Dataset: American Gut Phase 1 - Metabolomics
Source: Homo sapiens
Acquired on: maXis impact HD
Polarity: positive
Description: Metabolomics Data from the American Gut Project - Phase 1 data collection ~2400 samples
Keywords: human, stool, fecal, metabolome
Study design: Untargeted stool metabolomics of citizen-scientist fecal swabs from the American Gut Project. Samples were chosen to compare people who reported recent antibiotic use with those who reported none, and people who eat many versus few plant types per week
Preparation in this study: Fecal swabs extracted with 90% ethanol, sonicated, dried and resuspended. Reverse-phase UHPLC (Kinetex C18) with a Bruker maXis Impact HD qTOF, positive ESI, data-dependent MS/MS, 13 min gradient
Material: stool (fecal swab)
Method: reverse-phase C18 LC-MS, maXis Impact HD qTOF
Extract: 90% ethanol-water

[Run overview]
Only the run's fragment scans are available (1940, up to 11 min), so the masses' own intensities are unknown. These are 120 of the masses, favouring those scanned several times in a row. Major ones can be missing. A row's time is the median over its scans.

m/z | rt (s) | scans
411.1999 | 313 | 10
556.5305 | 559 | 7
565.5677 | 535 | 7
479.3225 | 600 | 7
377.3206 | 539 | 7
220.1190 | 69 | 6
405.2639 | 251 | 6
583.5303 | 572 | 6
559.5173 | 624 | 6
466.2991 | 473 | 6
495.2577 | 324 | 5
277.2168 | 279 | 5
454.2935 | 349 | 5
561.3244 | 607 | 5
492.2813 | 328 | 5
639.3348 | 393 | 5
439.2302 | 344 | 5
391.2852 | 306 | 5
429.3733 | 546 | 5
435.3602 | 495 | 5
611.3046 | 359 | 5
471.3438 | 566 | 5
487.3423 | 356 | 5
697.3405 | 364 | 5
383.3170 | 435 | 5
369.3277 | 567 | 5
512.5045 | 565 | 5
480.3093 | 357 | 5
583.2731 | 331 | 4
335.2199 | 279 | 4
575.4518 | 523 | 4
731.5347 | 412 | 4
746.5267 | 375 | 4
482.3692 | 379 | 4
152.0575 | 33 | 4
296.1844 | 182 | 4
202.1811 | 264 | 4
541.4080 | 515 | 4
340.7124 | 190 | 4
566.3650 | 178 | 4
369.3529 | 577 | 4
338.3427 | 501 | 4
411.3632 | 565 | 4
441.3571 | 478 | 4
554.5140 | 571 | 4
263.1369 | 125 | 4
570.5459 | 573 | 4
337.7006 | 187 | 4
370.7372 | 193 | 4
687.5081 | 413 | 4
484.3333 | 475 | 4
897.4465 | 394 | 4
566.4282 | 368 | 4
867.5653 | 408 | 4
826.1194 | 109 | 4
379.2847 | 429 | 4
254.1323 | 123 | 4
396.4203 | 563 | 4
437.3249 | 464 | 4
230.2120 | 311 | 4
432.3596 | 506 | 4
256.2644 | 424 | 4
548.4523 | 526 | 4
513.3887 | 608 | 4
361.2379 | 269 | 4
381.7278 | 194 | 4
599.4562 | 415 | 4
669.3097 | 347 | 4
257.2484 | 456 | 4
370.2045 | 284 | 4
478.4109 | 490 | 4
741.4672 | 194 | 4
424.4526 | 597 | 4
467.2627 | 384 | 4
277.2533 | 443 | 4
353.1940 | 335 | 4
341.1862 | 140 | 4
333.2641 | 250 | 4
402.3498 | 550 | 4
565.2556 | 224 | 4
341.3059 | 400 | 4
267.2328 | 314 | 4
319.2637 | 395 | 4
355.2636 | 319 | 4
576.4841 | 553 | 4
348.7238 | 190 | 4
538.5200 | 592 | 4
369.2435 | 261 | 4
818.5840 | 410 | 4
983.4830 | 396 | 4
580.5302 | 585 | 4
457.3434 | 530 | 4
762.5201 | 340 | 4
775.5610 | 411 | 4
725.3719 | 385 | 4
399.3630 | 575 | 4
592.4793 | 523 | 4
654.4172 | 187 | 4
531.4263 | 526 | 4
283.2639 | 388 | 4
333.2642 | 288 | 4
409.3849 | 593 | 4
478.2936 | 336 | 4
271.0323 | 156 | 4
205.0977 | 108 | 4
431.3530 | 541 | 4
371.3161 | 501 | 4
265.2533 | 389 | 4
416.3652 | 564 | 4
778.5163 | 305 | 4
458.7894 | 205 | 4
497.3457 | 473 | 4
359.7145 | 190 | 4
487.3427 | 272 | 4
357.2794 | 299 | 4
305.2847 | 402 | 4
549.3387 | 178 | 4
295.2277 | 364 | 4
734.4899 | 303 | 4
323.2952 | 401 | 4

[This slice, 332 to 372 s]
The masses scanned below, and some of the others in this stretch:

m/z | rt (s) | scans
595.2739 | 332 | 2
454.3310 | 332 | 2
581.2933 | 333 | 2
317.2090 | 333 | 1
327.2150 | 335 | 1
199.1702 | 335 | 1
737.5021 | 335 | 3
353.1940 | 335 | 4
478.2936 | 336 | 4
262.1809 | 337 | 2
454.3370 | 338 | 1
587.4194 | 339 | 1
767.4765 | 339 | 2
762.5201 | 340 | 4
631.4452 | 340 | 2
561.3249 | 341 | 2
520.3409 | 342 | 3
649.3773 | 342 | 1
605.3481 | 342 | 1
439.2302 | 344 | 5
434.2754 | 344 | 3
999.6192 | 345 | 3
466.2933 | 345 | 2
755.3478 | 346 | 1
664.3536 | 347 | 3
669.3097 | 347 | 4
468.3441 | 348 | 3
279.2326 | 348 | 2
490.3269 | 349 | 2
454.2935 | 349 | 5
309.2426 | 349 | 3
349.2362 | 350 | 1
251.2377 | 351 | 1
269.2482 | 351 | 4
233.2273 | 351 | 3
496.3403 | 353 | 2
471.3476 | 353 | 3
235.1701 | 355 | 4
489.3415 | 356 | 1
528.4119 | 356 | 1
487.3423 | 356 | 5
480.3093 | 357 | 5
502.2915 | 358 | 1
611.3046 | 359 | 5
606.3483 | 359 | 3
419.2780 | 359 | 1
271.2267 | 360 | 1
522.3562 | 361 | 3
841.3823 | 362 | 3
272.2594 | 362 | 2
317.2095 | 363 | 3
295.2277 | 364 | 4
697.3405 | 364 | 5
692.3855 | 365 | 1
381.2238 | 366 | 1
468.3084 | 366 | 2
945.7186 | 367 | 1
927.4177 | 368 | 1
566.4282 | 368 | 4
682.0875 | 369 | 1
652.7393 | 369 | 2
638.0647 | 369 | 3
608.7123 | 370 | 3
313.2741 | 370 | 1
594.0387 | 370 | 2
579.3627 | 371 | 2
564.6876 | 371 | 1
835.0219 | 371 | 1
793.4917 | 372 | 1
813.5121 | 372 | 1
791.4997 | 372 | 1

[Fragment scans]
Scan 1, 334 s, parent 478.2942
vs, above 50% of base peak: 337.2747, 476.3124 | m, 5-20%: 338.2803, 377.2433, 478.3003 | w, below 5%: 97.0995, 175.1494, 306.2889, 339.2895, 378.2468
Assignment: LPE 18:2, C23H44NO7P, [M+H]+; lysophosphatidylethanolamine by its class-specific fragments. The chain is known only by its carbons and double bonds.
Peak assignments:
  175.1494 = C13H19+
  337.2747 = C21H37O3+
  339.2895 = C21H39O3+
  478.3003 = C23H45NO7P+ (precursor)

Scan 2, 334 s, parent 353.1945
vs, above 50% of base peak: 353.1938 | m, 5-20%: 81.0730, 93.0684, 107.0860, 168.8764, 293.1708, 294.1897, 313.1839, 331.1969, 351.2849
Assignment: Ion formula C17H30NaO6+; adduct and structure open. This scan alone may not settle the call.

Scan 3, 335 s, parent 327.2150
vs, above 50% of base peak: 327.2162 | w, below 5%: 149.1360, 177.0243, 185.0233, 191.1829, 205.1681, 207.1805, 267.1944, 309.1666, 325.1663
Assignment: Ion formula C16H32NaO5+; adduct and structure open. Another ion of the same compound would help confirm this.

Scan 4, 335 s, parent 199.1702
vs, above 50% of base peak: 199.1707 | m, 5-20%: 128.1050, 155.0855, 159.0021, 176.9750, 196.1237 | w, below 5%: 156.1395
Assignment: Ion formula C12H23O2+; adduct and structure open. This scan alone may not settle the call.

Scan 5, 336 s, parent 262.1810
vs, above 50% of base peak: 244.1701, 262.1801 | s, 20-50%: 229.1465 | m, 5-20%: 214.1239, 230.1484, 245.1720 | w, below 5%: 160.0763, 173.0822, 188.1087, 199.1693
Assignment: Best ion formula, uncertain: C16H24NO2+. This scan alone may not settle the call. Confidence 0.84.
Peak assignments:
  214.1239 = C14H16NO+
  229.1465 = C15H19NO+•
  244.1701 = C16H22NO+
  262.1801 = C16H24NO2+ (precursor)

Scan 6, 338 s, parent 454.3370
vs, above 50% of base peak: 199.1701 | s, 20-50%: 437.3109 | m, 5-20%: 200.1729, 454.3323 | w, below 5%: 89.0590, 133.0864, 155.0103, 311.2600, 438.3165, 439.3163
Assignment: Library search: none. Tentative formulas, best first: C22H48NO8+ 0.76; C26H48NO3S+ 0.19. Top candidate: [M+NH4]+ of C22H44O8. Under C22H48NO8+: assigned ions: 437.3109 C22H45O8+, 199.1701 C12H23O2+. Neutral losses: NH3 to 437.3109.

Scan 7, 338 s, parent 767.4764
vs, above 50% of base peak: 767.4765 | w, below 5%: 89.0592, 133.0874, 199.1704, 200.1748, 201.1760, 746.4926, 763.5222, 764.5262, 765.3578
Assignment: [M+Na]+ of C36H72O15; best candidate, uncertain: CCCCCCCCCC(=O)OCCOCCOCCOCCOCCOCCOCCOCCOCCOCCOCCOCCOCCO.

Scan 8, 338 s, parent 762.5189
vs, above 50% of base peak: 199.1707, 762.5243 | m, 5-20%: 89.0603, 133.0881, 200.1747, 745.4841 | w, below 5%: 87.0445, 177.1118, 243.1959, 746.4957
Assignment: Appears at about the same time as scan 7, and the two masses fit one molecule, C36H72O15, as [M+Na]+ there and [M+NH4]+ here. Likely CCCCCCCCCC(=O)OCCOCCOCCOCCOCCOCCOCCOCCOCCOCCOCCOCCOCCO (C36H72O15, [M+NH4]+). Confidence 0.72. Likely class: Fatty Acyls.
Peak assignments:
  87.0445 = C4H7O2+
  89.0603 = C4H9O2+ (piece *CCOCCO)
  199.1707 = C12H23O2+ (piece *CCOC(=O)CCCCCCCCC)
  746.4957 = C35H72NO15+
  762.5243 = C36H76NO15+ (precursor)
Candidates for C36H72O15 [M+NH4]+, with the chance of each:
  CCCCCCCCCC(=O)OCCOCCOCCOCCOCCOCCOCCOCCOCCOCCOCCOCCOCCO: 72%
  not listed: 28%

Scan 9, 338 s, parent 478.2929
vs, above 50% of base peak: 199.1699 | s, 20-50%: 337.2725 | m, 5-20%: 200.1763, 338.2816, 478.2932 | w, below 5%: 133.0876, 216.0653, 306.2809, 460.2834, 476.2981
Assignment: Level 3: LPE 18:2 | C23H44NO7P | [M+H]+.
Peak assignments:
  199.1699 = C12H23O2+
  338.2816 = C17H41NO3P+
  460.2834 = C23H43NO6P+
  478.2932 = C23H45NO7P+ (precursor)

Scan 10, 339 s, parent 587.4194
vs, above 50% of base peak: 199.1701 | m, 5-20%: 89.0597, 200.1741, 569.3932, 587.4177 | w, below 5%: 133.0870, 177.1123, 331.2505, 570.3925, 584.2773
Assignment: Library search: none. Tentative formulas, best first: C33H55N4O5+ 0.17. Small ions: 89.0597 C4H9O2+.

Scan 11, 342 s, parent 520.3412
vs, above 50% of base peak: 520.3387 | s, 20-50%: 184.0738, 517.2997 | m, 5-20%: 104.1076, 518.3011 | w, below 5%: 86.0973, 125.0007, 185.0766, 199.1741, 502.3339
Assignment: Level 3: LPC 18:2 | C26H50NO7P | [M+H]+.
Peak assignments:
  86.0973 = C5H12N+
  104.1076 = C5H14NO+
  125.0007 = C2H6O4P+
  184.0738 = C5H15NO4P+
  520.3387 = C26H51NO7P+ (precursor)

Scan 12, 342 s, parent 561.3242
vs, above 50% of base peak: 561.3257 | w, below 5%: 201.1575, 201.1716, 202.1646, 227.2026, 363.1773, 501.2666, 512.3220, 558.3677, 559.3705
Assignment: Best ion formula, uncertain: C26H50NaO11+. This scan alone may not settle the call.

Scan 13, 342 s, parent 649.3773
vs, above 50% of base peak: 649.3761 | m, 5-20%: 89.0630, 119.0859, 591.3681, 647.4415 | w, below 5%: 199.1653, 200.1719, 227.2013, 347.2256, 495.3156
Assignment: Best ion formula, uncertain: C30H58NaO13+. This scan alone may not settle the call.

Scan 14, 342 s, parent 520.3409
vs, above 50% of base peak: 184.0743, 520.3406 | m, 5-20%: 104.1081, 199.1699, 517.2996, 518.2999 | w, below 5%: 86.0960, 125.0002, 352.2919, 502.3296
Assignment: Level 3: LPC 18:2 | C26H50NO7P | [M+H]+. The chain is known only by its carbons and double bonds.
Peak assignments:
  86.0960 = C5H12N+
  104.1081 = C5H14NO+
  125.0002 = C2H6O4P+
  184.0743 = C5H15NO4P+
  199.1699 = C12H23O2+
  502.3296 = C26H49NO6P+
  520.3406 = C26H51NO7P+ (precursor)

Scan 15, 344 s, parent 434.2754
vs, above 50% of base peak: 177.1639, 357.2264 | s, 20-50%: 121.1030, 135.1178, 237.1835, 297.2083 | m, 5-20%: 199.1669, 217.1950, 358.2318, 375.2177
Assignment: Ion formula C21H40NO8+; adduct and structure open. This scan alone may not settle the call.

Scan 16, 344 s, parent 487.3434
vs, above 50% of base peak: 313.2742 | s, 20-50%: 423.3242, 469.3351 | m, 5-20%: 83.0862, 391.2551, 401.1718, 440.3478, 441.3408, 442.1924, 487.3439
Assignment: Ion formula C30H47O5+; adduct and structure open. Confidence 0.99.
Peak assignments:
  83.0862 = C6H11+
  313.2742 = C19H37O3+
  469.3351 = C30H45O4+
  487.3439 = C30H47O5+ (precursor)
Candidates, with the chance of each:
  Quillaic acid, CC1(C)CCC2(C(=O)O)C(O)CC3(C)C(=CCC4C5(C)CCC(O)C(C)(C=O)C5CCC43C)C2C1 as [M+H]+: 22%
  actinidic acid, C=C1CCC2(C(=O)O)CCC3(C)C(=CCC4C5(C)CC(O)C(O)C(C)(CO)C5CCC43C)C2C1C as [M+H]+: 8%
  1,2,3,19-Tetrahydroxyurs-12-en-28-oic acid, CC1CCC2(C(=O)O)CCC3(C)C(=CCC4C5(C)C(O)C(O)C(O)C(C)(C)C5CCC43C)C2C1(C)O as [M+H-H2O]+: 6%
  not listed: 64%

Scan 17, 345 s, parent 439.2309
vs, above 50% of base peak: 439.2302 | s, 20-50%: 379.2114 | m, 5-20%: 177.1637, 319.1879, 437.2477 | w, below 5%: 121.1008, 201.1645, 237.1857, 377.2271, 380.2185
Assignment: C21H36NaO8+; most likely C21H36O8 as [M+Na]+. No structure assigned. Confidence 0.95. Likely class: Carboxylic acids and derivatives.
Peak assignments:
  121.1008 = C9H13+
  177.1637 = C13H21+
  201.1645 = C15H21+
  237.1857 = C15H25O2+
  319.1879 = C17H28NaO4+
  379.2114 = C19H32NaO6+
  439.2302 = C21H36NaO8+ (precursor)

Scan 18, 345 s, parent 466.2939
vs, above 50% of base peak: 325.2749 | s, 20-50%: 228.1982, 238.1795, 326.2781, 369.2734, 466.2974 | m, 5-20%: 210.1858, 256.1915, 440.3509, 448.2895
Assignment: Lipid: LPE 17:1 (C22H44NO7P, [M+H]+). The chain is known only by its carbons and double bonds.
Peak assignments:
  210.1858 = C13H24NO+
  256.1915 = C14H26NO3+
  325.2749 = C20H37O3+
  466.2974 = C22H45NO7P+ (precursor)

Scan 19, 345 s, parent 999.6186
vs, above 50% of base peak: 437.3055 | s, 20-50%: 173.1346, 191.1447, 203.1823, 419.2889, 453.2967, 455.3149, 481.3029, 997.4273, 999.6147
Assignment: Best ion formula, uncertain: C55H87N2O14+. Confidence 0.62.
Peak assignments:
  191.1447 = C13H19O+
  437.3055 = C29H41O3+
  453.2967 = C24H41N2O6+
  455.3149 = C24H43N2O6+
  481.3029 = C23H45O10+
  999.6147 = C55H87N2O14+ (precursor)
Candidates for C55H86N2O14 [M+H]+, with the chance of each:
  COC1CC2CCC(C)C(O)(O2)C(=O)C(=O)N2CCCCC2C(=O)OC(C(C)CC2CCC(O)C(OC)C2)CC(=O)C(C)C=C(C)C(OC(=O)CN(C)C)C(OC)C(=O)C(C)CC(C)C=CC=CC=C1C: 38%
  COC1CC2CCC(C)C(O)(O2)C(=O)C(=O)N2CCCCC2C(=O)OC(C(C)CC2CCC(OCCNC(C)=O)C(OC)C2)CC(=O)C(C)C=C(C)C(O)C(OC)C(=O)C(C)CC(C)C=CC=CC=C1C: 5%
  COC1CC2CCC(C)C(O)(O2)C(=O)C(=O)N2CCCCC2C(=O)OC(C(C)CC2CCC(OC(=O)CN(C)C)C(OC)C2)CC(=O)C(C)C=C(C)C(O)C(OC)C(=O)C(C)CC(C)C=CC=CC=C1C: 4%
  not listed: 53%

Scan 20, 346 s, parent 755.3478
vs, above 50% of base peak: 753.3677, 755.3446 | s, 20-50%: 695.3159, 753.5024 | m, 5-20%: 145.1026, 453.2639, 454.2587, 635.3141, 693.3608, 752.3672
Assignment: Best ion formula, uncertain: C35H56NaO16+. Another ion of the same compound would help confirm this.

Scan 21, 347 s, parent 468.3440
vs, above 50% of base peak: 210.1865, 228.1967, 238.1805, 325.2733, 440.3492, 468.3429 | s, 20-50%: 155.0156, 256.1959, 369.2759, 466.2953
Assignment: Tentatively Xefoampeptide D, CCCCC1CC(=O)NC(CC(C)C)C(=O)NC(CC(C)C)C(=O)NC(C(C)(C)C)C(=O)O1 or a related isomer (C25H45N3O5, [M+H]+). Confidence 0.58.
Peak assignments:
  210.1865 = C13H24NO+
  228.1967 = C13H26NO2+
  238.1805 = C14H24NO2+
  369.2759 = C20H37N2O4+
  440.3492 = C24H46N3O4+
  468.3429 = C25H46N3O5+ (precursor)
Candidates for C25H45N3O5 [M+H]+, with the chance of each:
  Xefoampeptide D, CCCCC1CC(=O)NC(CC(C)C)C(=O)NC(CC(C)C)C(=O)NC(C(C)(C)C)C(=O)O1: 41%
  not listed: 59%

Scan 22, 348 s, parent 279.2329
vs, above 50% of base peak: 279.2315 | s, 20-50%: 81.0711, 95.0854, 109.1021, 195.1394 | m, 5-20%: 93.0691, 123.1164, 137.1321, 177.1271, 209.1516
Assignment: Ion formula C18H31O2+; adduct and structure open. Confidence 1.00.
Peak assignments:
  81.0711 = C6H9+
  95.0854 = C7H11+
  109.1021 = C8H13+
  123.1164 = C9H15+
  137.1321 = C10H17+
  177.1271 = C12H17O+
  195.1394 = C12H19O2+
  279.2315 = C18H31O2+ (precursor)

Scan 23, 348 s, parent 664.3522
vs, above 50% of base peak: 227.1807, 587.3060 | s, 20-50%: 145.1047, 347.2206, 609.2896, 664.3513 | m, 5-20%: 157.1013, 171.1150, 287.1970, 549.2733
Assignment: Best ion formula, uncertain: C31H54NO14+. Another ion of the same compound would help confirm this. Confidence 0.72.
Peak assignments:
  157.1013 = C12H13+
  227.1807 = C17H23+
  549.2733 = C29H41O10+
  587.3060 = C29H47O12+
  664.3513 = C31H54NO14+ (precursor)

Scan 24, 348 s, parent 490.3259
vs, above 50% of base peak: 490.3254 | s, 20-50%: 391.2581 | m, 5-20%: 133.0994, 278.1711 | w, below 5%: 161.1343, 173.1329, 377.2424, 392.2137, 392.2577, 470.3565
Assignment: Appears at about the same time as scan 21, and together they fit one molecule, C25H45N3O5, as [M+H]+ there and [M+Na]+ here. That would make the ion C25H45N3NaO5+.
Peak assignments:
  173.1329 = C13H17+
  278.1711 = C11H24N3O5+
  377.2424 = C19H34N2NaO4+
  391.2581 = C20H36N2NaO4+
  490.3254 = C25H45N3NaO5+ (precursor)

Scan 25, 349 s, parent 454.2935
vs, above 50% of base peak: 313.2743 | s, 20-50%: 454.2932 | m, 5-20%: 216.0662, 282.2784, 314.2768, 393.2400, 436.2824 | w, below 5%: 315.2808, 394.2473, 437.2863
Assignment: lysophosphatidylethanolamine; LPE 16:0; C21H44NO7P; [M+H]+.
Peak assignments:
  313.2743 = C19H37O3+
  393.2400 = C19H38O6P+
  436.2824 = C21H43NO6P+
  454.2932 = C21H45NO7P+ (precursor)

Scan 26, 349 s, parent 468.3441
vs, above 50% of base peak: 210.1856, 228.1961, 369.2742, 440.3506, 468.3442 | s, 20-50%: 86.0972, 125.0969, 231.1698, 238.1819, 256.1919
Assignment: Level 3: C25H45N3O5 | [M+H]+ | Xefoampeptide D or isomer | CCCCC1CC(=O)NC(CC(C)C)C(=O)NC(CC(C)C)C(=O)NC(C(C)(C)C)C(=O)O1. (Peptidomimetics).
Peak assignments:
  125.0969 = C8H13O+
  210.1856 = C13H24NO+
  228.1961 = C13H26NO2+
  238.1819 = C14H24NO2+
  256.1919 = C14H26NO3+
  440.3506 = C24H46N3O4+
  468.3442 = C25H46N3O5+ (precursor)

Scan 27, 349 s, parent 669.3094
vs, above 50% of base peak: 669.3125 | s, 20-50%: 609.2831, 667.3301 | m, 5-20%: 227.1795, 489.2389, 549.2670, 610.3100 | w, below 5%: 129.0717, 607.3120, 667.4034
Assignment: Best ion formula, uncertain: C31H50NaO14+. This scan alone may not settle the call.

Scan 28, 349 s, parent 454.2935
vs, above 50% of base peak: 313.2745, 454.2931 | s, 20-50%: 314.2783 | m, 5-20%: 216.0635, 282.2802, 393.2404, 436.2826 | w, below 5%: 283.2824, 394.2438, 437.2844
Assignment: lysophosphatidylethanolamine; LPE 16:0; C21H44NO7P; [M+H]+. Branching and the place of the chain on the backbone are not determined.
Peak assignments:
  216.0635 = C5H15NO6P+
  282.2802 = C18H36NO+
  313.2745 = C19H37O3+
  393.2404 = C19H38O6P+
  436.2826 = C21H43NO6P+
  454.2931 = C21H45NO7P+ (precursor)

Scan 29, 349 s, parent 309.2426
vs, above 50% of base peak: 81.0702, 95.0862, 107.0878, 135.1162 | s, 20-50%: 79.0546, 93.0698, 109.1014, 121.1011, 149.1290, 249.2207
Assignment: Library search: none. No confident formula. Small ions: 121.1011 C9H13+, 109.1014 C8H13+, 95.0862 C7H11+, 93.0698 C7H9+, 81.0702 C6H9+, 79.0546 C6H7+.

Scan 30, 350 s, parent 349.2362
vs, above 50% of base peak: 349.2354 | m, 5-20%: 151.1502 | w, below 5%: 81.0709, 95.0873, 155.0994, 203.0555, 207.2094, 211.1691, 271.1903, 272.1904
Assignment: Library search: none. No confident formula. Neutral losses: C6H6 to 271.1903. Small ions: 81.0709 C6H9+.

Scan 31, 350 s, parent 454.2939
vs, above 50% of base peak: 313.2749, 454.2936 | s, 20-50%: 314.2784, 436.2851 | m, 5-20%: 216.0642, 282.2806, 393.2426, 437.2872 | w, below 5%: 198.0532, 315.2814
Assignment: LPE 16:0, C21H44NO7P, [M+H]+; lysophosphatidylethanolamine by its class-specific fragments.
Peak assignments:
  216.0642 = C5H15NO6P+
  282.2806 = C18H36NO+
  313.2749 = C19H37O3+
  393.2426 = C19H38O6P+
  436.2851 = C21H43NO6P+
  454.2936 = C21H45NO7P+ (precursor)

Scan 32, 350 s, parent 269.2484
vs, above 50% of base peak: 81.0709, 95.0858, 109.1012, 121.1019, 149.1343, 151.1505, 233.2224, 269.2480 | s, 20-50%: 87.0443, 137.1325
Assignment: Ion formula C17H33O2+; adduct and structure open. Confidence 1.00.
Peak assignments:
  81.0709 = C6H9+
  87.0443 = C4H7O2+
  95.0858 = C7H11+
  109.1012 = C8H13+
  121.1019 = C9H13+
  137.1325 = C10H17+
  269.2480 = C17H33O2+ (precursor)

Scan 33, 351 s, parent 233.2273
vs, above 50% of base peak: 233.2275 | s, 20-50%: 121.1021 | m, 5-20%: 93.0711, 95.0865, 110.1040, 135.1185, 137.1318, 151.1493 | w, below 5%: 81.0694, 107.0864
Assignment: Ion formula C17H29+; adduct and structure open. This scan alone may not settle the call. Confidence 0.98.
Peak assignments:
  81.0694 = C6H9+
  93.0711 = C7H9+
  95.0865 = C7H11+
  107.0864 = C8H11+
  121.1021 = C9H13+
  151.1493 = C11H19+
  233.2275 = C17H29+ (precursor)
Candidates for C17H30O [M+H-H2O]+, with the chance of each:
  heptadeca-7,9,12-trien-6-ol, CCCCC=CCC=CC=CC(O)CCCCC: 23%
  C=CCCCCCC(O)C=CC=CCCCCC (in silico): 3%
  not listed: 74%

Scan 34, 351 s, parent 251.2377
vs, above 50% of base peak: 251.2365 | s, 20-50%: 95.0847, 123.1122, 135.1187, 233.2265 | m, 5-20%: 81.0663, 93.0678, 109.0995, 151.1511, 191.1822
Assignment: Ion formula C17H31O+; adduct and structure open.

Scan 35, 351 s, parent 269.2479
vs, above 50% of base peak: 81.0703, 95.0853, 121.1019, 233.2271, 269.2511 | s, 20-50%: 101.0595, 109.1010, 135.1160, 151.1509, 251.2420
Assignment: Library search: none. Tentative formulas, best first: C17H33O2+ 0.72. Top candidate: [M+H]+ of C17H32O2. Under C17H33O2+: assigned product ions: 233.2271 C17H29+, 121.1019 C9H13+, 109.1010 C8H13+, 101.0595 C5H9O2+, 95.0853 C7H11+, 81.0703 C6H9+. Neutral losses: 2 H2O to 233.2271.

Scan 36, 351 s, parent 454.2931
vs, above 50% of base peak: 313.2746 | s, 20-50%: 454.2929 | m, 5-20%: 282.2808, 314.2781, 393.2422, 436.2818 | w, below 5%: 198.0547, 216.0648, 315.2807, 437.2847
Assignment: lysophosphatidylethanolamine; LPE 16:0; C21H44NO7P; [M+H]+. Branching and the place of the chain on the backbone are not determined.
Peak assignments:
  282.2808 = C18H36NO+
  313.2746 = C19H37O3+
  393.2422 = C19H38O6P+
  454.2929 = C21H45NO7P+ (precursor)

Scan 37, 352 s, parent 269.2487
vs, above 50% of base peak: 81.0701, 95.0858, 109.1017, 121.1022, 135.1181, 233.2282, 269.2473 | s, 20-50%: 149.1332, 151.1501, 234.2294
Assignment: Ion formula C17H33O2+; adduct and structure open. Confidence 1.00.
Peak assignments:
  81.0701 = C6H9+
  95.0858 = C7H11+
  109.1017 = C8H13+
  121.1022 = C9H13+
  135.1181 = C10H15+
  233.2282 = C17H29+
  269.2473 = C17H33O2+ (precursor)

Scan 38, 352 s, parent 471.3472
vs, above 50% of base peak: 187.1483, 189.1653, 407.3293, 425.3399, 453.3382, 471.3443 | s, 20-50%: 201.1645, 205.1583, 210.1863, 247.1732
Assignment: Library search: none. No confident formula. Neutral losses: H2O to 453.3382.

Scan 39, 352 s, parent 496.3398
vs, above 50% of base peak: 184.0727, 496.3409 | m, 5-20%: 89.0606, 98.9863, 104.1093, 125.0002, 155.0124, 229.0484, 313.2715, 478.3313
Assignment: Ion formula C24H51NO7P+; adduct and structure open.

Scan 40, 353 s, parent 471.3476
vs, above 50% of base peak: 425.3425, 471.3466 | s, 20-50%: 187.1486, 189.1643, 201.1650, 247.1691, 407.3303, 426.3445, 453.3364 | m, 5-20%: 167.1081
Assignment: Ion formula C30H47O4+; adduct and structure open. Confidence 1.00.
Peak assignments:
  167.1081 = C10H15O2+
  187.1486 = C14H19+
  189.1643 = C14H21+
  201.1650 = C15H21+
  247.1691 = C16H23O2+
  425.3425 = C29H45O2+
  453.3364 = C30H45O3+
Candidates for C30H46O4 [M+H]+, with the chance of each:
  Gypsogenin, CC1(C)CCC2(C(=O)O)CCC3(C)C(=CCC4C5(C)CCC(O)C(C)(C=O)C5CCC43C)C2C1: 8%
  C=C(C)C1CCC2(C)C(CC=C3C4C(C)C(C)CCC4(C(=O)O)CCC32C)C1(C)CCC(=O)O: 4%
  Koetjapic acid, C=C(C)C1CCC2(C)C(CC=C3C4CC(C)(C(=O)O)CCC4(C)CCC32C)C1(C)CCC(=O)O: 3%
  not listed: 85%

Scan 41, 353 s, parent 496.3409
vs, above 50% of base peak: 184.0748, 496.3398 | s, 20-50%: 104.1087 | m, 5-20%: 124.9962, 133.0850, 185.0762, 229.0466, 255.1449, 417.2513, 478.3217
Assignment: Level 3: LPC 16:0 | C24H50NO7P | [M+H]+.
Peak assignments:
  184.0748 = C5H15NO4P+
  496.3398 = C24H51NO7P+ (precursor)

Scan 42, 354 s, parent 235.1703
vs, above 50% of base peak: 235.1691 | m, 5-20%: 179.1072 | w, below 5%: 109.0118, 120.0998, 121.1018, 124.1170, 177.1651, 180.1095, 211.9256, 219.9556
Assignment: C15H23O2+; most likely C15H22O2 as [M+H]+. No structure assigned. Confidence 0.79.
Peak assignments:
  121.1018 = C9H13+
  177.1651 = C13H21+
  179.1072 = C11H15O2+
  235.1691 = C15H23O2+ (precursor)

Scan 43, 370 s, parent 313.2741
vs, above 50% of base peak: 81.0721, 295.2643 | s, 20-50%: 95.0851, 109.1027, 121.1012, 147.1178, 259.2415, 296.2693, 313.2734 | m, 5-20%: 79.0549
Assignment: Ion formula C19H37O3+; adduct and structure open. Another ion of the same compound would help confirm this. Confidence 0.95.
Peak assignments:
  79.0549 = C6H7+
  95.0851 = C7H11+
  121.1012 = C9H13+
  147.1178 = C11H15+
  295.2643 = C19H35O2+
  313.2734 = C19H37O3+ (precursor)

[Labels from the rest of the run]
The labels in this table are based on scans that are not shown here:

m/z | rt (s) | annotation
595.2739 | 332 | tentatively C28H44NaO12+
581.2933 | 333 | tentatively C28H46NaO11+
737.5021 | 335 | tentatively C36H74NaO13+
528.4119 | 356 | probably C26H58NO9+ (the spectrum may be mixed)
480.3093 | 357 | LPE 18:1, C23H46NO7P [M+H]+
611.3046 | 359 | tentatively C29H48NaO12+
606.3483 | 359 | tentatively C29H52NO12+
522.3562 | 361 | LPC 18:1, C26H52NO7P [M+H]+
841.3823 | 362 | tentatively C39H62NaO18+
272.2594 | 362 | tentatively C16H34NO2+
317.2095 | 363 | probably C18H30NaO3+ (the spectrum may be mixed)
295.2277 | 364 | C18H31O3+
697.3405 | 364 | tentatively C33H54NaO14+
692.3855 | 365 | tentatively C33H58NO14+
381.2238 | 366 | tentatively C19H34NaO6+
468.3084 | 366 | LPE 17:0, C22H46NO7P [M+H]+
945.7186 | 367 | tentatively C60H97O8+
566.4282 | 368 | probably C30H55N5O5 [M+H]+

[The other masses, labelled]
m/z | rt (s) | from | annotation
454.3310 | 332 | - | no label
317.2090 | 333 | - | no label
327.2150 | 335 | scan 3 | probably C16H32NaO5+
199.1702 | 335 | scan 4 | probably C12H23O2+
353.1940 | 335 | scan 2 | probably C17H30NaO6+
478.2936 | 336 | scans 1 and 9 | LPE 18:2, C23H44NO7P [M+H]+
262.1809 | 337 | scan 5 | tentatively C16H24NO2+
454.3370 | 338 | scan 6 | no label
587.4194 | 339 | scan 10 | no label
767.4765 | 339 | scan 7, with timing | probably [M+Na]+ of the molecule that gives 762.5201 (C36H72O15), usually a lab contaminant
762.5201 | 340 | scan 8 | likely CCCCCCCCCC(=O)OCCOCCOCCOCCOCCOCCOCCOCCOCCOCCOCCOCCOCCO, C36H72O15 [M+NH4]+, usually a lab contaminant
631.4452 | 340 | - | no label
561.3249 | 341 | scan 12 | tentatively C26H50NaO11+
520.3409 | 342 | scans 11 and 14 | LPC 18:2, C26H50NO7P [M+H]+
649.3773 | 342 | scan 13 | tentatively C30H58NaO13+
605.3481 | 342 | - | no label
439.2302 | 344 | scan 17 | probably C21H36O8 [M+Na]+
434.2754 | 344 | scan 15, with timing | probably [M+NH4]+ of the molecule that gives 439.2302 (C21H36O8)
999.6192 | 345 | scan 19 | tentatively C55H87N2O14+
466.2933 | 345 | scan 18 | LPE 17:1, C22H44NO7P [M+H]+
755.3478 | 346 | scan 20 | tentatively C35H56NaO16+
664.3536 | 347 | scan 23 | tentatively C31H54NO14+
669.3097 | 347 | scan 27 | tentatively C31H50NaO14+
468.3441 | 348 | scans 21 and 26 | tentatively Xefoampeptide D or an isomer, C25H45N3O5 [M+H]+
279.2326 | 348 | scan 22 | C18H31O2+
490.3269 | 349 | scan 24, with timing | probably [M+Na]+ of the molecule that gives 468.3441 (tentatively Xefoampeptide D or an isomer)
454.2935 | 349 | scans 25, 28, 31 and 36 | LPE 16:0, C21H44NO7P [M+H]+
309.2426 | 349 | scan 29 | no label
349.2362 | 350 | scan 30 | no label
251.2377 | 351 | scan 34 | probably C17H31O+
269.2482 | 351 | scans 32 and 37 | C17H33O2+
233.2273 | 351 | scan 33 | probably C17H29+
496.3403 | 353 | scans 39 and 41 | LPC 16:0, C24H50NO7P [M+H]+
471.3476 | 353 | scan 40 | C30H47O4+
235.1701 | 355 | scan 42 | probably C15H22O2 [M+H]+
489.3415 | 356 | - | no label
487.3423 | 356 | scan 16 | C30H47O5+
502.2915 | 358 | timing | probably [M+Na]+ of the molecule that gives 480.3093 (LPE 18:1)
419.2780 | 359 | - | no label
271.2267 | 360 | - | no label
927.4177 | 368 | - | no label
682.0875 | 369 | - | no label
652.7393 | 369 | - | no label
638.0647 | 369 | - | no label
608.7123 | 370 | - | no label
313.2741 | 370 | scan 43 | probably C19H37O3+
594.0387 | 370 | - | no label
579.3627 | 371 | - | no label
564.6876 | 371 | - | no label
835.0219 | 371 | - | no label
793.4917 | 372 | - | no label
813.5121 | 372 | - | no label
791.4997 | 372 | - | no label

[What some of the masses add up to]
- At 340 s, 2 masses probably come from one molecule, likely CCCCCCCCCC(=O)OCCOCCOCCOCCOCCOCCOCCOCCOCCOCCOCCOCCOCCO (C36H72O15), usually a lab contaminant: 762.5201 [M+NH4]+ and 767.4765 [M+Na]+.
- At 344 s, 2 masses probably come from one molecule, C21H36O8: 439.2302 [M+Na]+ and 434.2754 [M+NH4]+.
- At 348 s, 2 masses probably come from one molecule, tentatively Xefoampeptide D or an isomer (C25H45N3O5): 468.3441 [M+H]+ and 490.3269 [M+Na]+.
- At 357 s, 2 masses probably come from one molecule, LPE 18:1 (C23H46NO7P): 480.3093 [M+H]+ and 502.2915 [M+Na]+.